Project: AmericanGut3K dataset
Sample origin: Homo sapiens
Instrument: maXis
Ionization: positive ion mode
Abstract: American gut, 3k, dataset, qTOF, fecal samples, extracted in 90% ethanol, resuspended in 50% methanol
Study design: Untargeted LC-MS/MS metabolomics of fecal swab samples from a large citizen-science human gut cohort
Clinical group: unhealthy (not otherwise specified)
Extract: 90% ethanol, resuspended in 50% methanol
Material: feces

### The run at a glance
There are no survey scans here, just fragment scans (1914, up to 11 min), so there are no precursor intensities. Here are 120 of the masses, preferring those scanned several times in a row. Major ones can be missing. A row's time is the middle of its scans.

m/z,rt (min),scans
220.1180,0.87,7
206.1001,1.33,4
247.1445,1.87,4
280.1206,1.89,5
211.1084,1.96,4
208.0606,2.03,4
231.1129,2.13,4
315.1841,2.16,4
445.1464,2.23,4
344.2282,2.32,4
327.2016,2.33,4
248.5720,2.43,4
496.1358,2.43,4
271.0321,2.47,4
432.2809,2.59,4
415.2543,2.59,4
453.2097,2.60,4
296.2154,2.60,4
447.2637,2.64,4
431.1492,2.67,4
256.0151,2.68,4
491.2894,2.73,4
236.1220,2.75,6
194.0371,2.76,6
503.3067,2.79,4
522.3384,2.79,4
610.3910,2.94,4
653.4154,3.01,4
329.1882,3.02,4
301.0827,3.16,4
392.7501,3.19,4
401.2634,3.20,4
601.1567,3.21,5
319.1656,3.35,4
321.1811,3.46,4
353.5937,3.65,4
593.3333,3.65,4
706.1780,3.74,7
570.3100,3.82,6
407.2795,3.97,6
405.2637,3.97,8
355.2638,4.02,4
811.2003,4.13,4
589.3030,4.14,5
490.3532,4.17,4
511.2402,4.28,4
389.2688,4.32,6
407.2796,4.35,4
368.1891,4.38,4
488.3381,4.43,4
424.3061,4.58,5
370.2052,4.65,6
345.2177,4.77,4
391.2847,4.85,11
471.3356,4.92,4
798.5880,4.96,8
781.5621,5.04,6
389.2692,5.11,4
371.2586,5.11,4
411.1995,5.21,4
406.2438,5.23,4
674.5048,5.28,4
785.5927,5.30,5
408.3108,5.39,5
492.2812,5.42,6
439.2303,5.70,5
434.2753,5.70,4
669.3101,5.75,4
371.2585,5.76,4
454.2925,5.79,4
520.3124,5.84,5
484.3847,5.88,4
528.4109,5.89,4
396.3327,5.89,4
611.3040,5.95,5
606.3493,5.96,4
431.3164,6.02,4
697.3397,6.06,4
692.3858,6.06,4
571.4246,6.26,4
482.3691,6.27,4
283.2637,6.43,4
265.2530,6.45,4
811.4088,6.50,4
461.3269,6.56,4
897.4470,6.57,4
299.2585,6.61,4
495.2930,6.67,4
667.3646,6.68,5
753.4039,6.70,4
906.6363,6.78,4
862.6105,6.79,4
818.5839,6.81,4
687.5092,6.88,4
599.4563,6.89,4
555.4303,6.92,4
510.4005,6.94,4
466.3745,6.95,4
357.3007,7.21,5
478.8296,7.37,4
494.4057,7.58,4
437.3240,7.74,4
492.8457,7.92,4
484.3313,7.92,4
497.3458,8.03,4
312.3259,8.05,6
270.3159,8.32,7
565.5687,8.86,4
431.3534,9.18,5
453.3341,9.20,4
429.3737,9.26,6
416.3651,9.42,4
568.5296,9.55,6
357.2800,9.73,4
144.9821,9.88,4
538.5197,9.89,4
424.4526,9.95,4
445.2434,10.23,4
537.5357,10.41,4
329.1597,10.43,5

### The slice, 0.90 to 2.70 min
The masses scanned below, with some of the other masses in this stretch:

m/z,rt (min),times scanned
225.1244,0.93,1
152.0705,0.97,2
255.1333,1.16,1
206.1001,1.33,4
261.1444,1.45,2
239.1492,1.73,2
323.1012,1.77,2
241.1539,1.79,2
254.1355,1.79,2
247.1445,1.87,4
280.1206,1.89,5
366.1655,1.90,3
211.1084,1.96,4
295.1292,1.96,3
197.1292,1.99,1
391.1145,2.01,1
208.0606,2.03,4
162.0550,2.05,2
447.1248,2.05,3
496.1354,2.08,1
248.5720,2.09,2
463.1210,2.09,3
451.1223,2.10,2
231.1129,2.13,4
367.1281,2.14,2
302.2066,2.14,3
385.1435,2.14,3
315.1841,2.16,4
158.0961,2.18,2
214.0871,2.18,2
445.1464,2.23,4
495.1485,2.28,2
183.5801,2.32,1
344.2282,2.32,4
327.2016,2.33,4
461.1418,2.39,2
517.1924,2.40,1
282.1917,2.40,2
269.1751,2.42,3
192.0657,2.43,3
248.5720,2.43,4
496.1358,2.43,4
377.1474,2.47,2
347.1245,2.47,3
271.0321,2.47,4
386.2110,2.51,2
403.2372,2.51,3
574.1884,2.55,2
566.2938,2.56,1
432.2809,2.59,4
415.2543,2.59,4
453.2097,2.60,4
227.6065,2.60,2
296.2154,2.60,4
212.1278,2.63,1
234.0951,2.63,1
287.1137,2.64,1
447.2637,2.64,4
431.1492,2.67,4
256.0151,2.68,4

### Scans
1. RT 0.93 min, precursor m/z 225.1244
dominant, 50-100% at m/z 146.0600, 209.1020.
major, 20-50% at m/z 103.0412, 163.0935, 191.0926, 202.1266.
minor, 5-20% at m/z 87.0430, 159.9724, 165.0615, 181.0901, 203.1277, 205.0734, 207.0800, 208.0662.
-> No confident formula. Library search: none.

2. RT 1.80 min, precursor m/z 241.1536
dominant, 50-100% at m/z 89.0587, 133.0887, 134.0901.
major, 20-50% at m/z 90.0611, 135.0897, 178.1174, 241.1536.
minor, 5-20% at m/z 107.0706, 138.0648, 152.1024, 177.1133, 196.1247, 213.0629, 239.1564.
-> Best ion formula, uncertain: C12H21N2O3+. A better scan would help confirm this.
Annotated peaks:
- 107.0706 C4H11O3+ loss of C8H10N2
- 241.1536 precursor

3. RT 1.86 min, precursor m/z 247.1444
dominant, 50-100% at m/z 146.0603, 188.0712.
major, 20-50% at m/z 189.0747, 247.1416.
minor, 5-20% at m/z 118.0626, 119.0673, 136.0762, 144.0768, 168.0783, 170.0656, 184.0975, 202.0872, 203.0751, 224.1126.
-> Composition C14H19N2O2+; not identified further. A better scan would help confirm this.
Annotated peaks:
- 136.0762 C8H10NO+ loss of C6H9NO
- 146.0603 C9H8NO+ loss of C5H11NO
- 188.0712 C11H10NO2+ loss of C3H9N
- 247.1416 precursor

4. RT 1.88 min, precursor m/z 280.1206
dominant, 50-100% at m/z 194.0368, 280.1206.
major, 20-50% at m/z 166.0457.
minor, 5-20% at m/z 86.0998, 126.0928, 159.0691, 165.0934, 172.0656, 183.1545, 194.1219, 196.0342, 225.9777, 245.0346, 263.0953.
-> Ion C14H19ClN3O+, likely [M+H]+ of C14H18ClN3O; structure open.
Ranked candidates for C14H18ClN3O [M+H]+:
- 6-chloro-5-(2-piperazin-1-ylethyl)-1,3-dihydroindol-2-one, O=C1Cc2cc(CCN3CCNCC3)c(Cl)cc2N1: 48%
- other: 52%
Annotated peaks:
- 194.0368 C10H9ClNO+ loss of C4H10N2
- 263.0953 C14H16ClN2O+ loss of NH3
- 280.1206 precursor

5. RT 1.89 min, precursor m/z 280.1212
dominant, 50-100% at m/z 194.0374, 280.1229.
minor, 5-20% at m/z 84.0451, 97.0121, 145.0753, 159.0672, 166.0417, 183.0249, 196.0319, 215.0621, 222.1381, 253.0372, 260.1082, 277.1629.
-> Fragments with one fitting formula: 145.0753 C9H9N2+, 84.0451 C4H6NO+. Often a marker: 84.0451 (glutamate or glutamine fragment); isomers are possible. Candidate ion formulas, none certain: C14H19ClN3O+ 0.12. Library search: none.

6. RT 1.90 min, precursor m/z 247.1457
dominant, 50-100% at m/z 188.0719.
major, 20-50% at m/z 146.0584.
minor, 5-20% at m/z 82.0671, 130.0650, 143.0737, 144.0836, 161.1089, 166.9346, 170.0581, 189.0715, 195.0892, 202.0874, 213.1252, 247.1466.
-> Composition C14H19N2O2+; not identified further. A better scan would help confirm this.

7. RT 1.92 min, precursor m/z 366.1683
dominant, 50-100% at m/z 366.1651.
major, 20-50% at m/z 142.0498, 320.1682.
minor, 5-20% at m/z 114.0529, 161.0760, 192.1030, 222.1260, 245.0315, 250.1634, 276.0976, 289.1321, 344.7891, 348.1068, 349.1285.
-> Fragments with one fitting formula: 142.0498 C6H8NO3+. No confident formula. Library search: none.

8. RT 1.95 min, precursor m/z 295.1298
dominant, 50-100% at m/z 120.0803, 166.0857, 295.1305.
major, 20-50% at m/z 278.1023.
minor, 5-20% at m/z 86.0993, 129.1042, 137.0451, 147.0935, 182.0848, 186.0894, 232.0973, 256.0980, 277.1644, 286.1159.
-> Neutral losses: NH3 to 278.1023, C5H7NO3 to 166.0857. Candidate ion formulas, none certain: C14H19N2O5+ 0.73. Under C14H19N2O5+: fragment formulas: 278.1023 C14H16NO5+, 232.0973 C13H14NO3+, 166.0857 C9H12NO2+, 137.0451 C4H9O5+, 120.0803 C8H10N+. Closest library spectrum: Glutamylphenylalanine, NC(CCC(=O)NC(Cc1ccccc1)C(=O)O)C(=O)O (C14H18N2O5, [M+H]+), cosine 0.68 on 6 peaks; too weak to name it.

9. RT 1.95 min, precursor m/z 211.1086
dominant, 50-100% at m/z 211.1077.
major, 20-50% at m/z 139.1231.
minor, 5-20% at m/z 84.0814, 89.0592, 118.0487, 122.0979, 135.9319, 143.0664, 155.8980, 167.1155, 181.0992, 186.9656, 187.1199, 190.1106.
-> Composition C10H15N2O3+; not identified further. A better scan would help confirm this.

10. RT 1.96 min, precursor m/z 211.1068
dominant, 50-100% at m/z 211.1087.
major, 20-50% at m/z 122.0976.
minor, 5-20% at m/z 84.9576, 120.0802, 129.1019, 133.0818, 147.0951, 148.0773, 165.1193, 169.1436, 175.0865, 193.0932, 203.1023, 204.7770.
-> Composition C10H15N2O3+; not identified further. A better scan would help confirm this.

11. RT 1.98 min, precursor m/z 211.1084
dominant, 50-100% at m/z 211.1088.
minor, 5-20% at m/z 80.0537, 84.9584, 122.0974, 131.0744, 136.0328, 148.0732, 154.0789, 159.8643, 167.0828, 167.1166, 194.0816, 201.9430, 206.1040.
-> Best ion formula, uncertain: C10H15N2O3+.

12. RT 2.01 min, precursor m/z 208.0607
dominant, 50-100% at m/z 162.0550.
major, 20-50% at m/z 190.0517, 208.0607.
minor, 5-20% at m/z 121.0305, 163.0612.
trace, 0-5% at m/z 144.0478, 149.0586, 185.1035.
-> Ion C10H10NO4+, likely [M+H]+ of C10H9NO4; structure open. A better scan would help confirm this.
Annotated peaks:
- 162.0550 C9H8NO2+ loss of CH2O2
- 208.0607 precursor

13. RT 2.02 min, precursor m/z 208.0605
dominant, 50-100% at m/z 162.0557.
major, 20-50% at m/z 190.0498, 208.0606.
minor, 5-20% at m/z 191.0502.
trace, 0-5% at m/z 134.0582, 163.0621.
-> Composition C10H10NO4+; not identified further. A better scan would help confirm this.

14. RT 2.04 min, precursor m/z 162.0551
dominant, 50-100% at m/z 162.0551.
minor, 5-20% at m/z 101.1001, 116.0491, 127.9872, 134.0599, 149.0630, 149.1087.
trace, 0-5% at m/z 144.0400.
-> Ion C9H8NO2+, likely [M+H]+ of C9H7NO2; structure open.

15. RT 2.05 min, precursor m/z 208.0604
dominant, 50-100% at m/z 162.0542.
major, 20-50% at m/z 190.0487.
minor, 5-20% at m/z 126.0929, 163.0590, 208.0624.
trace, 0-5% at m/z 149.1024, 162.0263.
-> Ion C10H10NO4+, likely [M+H]+ of C10H9NO4; structure open. A better scan would help confirm this.
Annotated peaks:
- 162.0542 C9H8NO2+ loss of CH2O2
- 190.0487 C10H8NO3+ loss of H2O
- 208.0624 precursor

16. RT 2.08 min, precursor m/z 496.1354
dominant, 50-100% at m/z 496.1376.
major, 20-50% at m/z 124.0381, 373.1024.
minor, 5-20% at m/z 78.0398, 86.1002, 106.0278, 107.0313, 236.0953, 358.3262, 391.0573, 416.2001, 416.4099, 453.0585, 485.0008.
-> Best ion formula, uncertain: C24H22N3O9+. A better scan would help confirm this.

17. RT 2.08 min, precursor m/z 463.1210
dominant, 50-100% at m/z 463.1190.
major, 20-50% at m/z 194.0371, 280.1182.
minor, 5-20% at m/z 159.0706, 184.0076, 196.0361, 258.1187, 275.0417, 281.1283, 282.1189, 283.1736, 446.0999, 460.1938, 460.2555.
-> No confident formula. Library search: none.

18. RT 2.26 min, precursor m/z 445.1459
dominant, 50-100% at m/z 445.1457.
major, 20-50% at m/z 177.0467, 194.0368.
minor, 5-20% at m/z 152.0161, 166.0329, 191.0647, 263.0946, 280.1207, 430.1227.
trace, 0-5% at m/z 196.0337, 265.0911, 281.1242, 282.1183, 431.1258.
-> Tentatively CS(=O)c1ccccc1C(=N)N1CCN(CCc2cc3c(cc2Cl)NC(=O)C3)CC1 or a related isomer (C22H25ClN4O2S, [M+H]+).
Ranked candidates for C22H25ClN4O2S [M+H]+:
- CS(=O)c1ccccc1C(=N)N1CCN(CCc2cc3c(cc2Cl)NC(=O)C3)CC1: 36%
- other: 64%
Annotated peaks:
- 152.0161 C7H6NOS+
- 191.0647 C9H16ClS+
- 196.0337 C13H8S+•
- 280.1207 C14H19ClN3O+ loss of C8H7NOS
- 430.1227 C21H23ClN4O2S+•
- 445.1457 precursor

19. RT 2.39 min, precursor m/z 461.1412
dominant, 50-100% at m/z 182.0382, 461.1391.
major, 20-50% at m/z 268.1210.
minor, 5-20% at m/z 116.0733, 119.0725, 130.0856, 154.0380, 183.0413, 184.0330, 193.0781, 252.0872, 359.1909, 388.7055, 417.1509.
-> Neutral losses: CO2 to 417.1509. No confident formula. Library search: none.

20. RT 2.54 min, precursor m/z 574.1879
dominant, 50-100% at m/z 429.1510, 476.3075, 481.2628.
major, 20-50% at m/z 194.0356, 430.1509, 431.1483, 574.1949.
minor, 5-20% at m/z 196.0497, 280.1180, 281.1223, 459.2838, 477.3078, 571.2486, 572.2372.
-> No confident formula. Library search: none.

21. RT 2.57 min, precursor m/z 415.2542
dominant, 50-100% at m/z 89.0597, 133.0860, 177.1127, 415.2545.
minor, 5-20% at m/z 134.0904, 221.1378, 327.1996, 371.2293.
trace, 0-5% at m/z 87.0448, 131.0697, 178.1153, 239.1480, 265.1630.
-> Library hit: Nonaethylene glycol; C18H38O10; [M+H]+; C(COCCO)OCCOCCOCCOCCOCCOCCOCCO.
Annotated peaks:
- 87.0448 C4H7O2+
- 89.0597 C4H9O2+
- 131.0697 C6H11O3+
- 133.0860 C6H13O3+
- 177.1127 C8H17O4+
- 221.1378 C10H21O5+ loss of C8H18O5
- 239.1480 C10H23O6+ loss of C8H16O4
- 265.1630 C12H25O6+ loss of C6H14O4
- 327.1996 C14H31O8+ loss of C4H8O2
- 415.2545 precursor

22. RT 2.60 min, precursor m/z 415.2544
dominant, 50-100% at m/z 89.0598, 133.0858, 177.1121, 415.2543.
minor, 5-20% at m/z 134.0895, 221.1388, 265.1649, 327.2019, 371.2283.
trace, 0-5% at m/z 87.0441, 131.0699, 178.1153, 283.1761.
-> Neutral formula C18H38O10 ([M+H]+); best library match Nonaethylene glycol, SMILES OCCOCCOCCOCCOCCOCCOCCOCCOCCO.
Annotated peaks:
- 87.0441 C4H7O2+
- 89.0598 C4H9O2+
- 131.0699 C6H11O3+
- 133.0858 C6H13O3+
- 177.1121 C8H17O4+
- 221.1388 C10H21O5+ loss of C8H18O5
- 265.1649 C12H25O6+ loss of C6H14O4
- 283.1761 C12H27O7+ loss of C6H12O3
- 327.2019 C14H31O8+ loss of C4H8O2
- 371.2283 C16H35O9+ loss of C2H4O
- 415.2543 precursor

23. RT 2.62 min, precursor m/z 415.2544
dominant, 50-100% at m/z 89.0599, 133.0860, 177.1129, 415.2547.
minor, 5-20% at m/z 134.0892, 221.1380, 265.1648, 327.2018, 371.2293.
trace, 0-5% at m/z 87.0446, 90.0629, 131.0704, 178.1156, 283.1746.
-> C18H38O10, seen as [M+H]+. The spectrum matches Nonaethylene glycol, OCCOCCOCCOCCOCCOCCOCCOCCOCCO (MSI level 2).
Annotated peaks:
- 87.0446 C4H7O2+
- 89.0599 C4H9O2+
- 131.0704 C6H11O3+
- 133.0860 C6H13O3+
- 177.1129 C8H17O4+
- 221.1380 C10H21O5+ loss of C8H18O5
- 265.1648 C12H25O6+ loss of C6H14O4
- 283.1746 C12H27O7+ loss of C6H12O3
- 327.2018 C14H31O8+ loss of C4H8O2
- 415.2547 precursor

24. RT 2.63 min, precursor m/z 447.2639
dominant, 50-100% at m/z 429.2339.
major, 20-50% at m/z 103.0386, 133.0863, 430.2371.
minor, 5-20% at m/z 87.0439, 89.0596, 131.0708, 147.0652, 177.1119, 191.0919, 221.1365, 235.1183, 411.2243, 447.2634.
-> Fragments with one fitting formula: 133.0863 C6H13O3+, 131.0708 C6H11O3+, 103.0386 C4H7O3+, 89.0596 C4H9O2+, 87.0439 C4H7O2+. Often a marker: 133.0863 (polyethylene glycol unit); isomers are possible. No confident formula. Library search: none.

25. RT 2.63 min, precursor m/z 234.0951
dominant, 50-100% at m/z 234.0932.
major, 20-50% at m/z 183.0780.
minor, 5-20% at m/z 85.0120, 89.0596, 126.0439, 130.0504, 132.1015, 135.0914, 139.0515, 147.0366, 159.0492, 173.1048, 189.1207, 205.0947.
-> Fragments with one fitting formula: 89.0596 C4H9O2+. Often a marker: 89.0596 (polyethylene glycol unit); isomers are possible. No confident formula. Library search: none.

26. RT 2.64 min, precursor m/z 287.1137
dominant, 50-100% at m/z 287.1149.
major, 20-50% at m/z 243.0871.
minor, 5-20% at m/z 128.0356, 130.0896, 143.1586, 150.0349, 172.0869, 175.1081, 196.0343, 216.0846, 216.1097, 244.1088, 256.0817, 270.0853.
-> Likely 10-(2-hydroxyethyl)-7,8-dimethylbenzo[g]pteridine-2,4-dione, Cc1cc2nc3c(=O)[nH]c(=O)nc-3n(CCO)c2cc1C (C14H14N4O3, [M+H]+).

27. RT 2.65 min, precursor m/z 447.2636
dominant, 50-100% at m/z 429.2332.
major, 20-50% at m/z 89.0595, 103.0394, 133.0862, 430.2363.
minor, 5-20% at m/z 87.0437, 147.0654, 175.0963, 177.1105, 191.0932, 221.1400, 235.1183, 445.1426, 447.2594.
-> Fragments with one fitting formula: 133.0862 C6H13O3+, 103.0394 C4H7O3+, 89.0595 C4H9O2+, 87.0437 C4H7O2+. Often a marker: 133.0862 (polyethylene glycol unit), 89.0595 (polyethylene glycol unit); isomers are possible. No confident formula. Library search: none.

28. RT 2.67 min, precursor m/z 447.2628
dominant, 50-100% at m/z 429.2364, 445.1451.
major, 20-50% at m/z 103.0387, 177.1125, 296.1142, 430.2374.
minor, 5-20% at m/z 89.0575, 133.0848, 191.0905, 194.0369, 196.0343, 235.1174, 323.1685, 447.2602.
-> Fragments with one fitting formula: 103.0387 C4H7O3+. No confident formula. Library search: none.

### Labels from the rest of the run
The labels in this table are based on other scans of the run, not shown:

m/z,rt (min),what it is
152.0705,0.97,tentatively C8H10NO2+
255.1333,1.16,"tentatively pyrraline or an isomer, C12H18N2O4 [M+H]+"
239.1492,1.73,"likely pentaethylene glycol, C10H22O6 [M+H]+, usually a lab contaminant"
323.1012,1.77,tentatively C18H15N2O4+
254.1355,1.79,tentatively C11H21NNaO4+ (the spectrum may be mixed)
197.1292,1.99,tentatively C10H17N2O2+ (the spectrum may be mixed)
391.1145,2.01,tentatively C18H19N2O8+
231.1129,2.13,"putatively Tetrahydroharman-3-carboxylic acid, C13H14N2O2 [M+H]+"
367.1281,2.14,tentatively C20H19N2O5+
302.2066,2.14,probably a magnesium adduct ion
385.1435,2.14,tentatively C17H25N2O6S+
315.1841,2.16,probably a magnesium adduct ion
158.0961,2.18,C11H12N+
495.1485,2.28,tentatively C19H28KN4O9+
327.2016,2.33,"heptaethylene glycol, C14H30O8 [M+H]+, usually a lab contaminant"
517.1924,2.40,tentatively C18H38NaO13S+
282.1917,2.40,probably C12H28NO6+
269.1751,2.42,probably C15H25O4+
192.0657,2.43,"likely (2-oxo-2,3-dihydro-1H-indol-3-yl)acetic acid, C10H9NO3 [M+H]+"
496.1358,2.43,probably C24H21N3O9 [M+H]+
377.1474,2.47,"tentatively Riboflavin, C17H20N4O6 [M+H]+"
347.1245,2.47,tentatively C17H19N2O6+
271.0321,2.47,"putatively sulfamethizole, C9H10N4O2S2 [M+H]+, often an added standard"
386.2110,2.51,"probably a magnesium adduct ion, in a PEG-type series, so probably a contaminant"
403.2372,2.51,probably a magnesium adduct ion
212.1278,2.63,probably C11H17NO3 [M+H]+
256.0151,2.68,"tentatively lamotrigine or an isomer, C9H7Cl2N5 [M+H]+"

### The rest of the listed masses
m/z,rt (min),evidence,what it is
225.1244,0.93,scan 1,unknown
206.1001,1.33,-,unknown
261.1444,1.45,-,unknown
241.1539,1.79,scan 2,tentatively C12H21N2O3+
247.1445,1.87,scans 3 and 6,probably C14H19N2O2+
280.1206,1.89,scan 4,probably C14H18ClN3O [M+H]+
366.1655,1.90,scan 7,unknown
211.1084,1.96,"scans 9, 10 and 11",probably C10H15N2O3+
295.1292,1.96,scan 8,unknown
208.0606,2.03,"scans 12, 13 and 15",probably C10H9NO4 [M+H]+
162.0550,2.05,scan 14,probably C9H7NO2 [M+H]+
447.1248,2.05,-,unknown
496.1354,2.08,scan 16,tentatively C24H22N3O9+
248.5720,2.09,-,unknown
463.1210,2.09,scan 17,unknown
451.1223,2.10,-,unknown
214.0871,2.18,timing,probably [M+H-NH3]+ of the molecule that gives 231.1129 (putatively Tetrahydroharman-3-carboxylic acid)
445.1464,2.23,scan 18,"tentatively CS(=O)c1ccccc1C(=N)N1CCN(CCc2cc3c(cc2Cl)NC(=O)C3)CC1 or an isomer, C22H25ClN4O2S [M+H]+"
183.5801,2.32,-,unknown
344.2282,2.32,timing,"probably [M+NH4]+ of the molecule that gives 327.2016 (heptaethylene glycol), usually a lab contaminant"
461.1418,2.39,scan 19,unknown
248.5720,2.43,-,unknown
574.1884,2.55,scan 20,unknown
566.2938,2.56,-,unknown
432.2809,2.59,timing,"probably [M+NH4]+ of the molecule that gives 415.2543 (putatively Nonaethylene glycol), usually a lab contaminant"
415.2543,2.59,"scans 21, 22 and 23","putatively Nonaethylene glycol, C18H38O10 [M+H]+, usually a lab contaminant"
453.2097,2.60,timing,"probably [M+K]+ of the molecule that gives 415.2543 (putatively Nonaethylene glycol), usually a lab contaminant"
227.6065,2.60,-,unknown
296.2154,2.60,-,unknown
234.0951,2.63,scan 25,unknown
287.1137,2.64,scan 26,"likely 10-(2-hydroxyethyl)-7,8-dimethylbenzo[g]pteridine-2,4-dione, C14H14N4O3 [M+H]+"
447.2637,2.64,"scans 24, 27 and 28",unknown
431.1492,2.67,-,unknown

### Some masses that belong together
- At 2.13 min, 2 masses probably come from one molecule, putatively Tetrahydroharman-3-carboxylic acid (C13H14N2O2): 231.1129 [M+H]+ and 214.0871 [M+H-NH3]+.
- At 2.33 min, 2 masses probably come from one molecule, heptaethylene glycol (C14H30O8), usually a lab contaminant: 327.2016 [M+H]+ and 344.2282 [M+NH4]+.
- At 2.59 min, 3 masses probably come from one molecule, putatively Nonaethylene glycol (C18H38O10), usually a lab contaminant: 415.2543 [M+H]+, 432.2809 [M+NH4]+ and 453.2097 [M+K]+.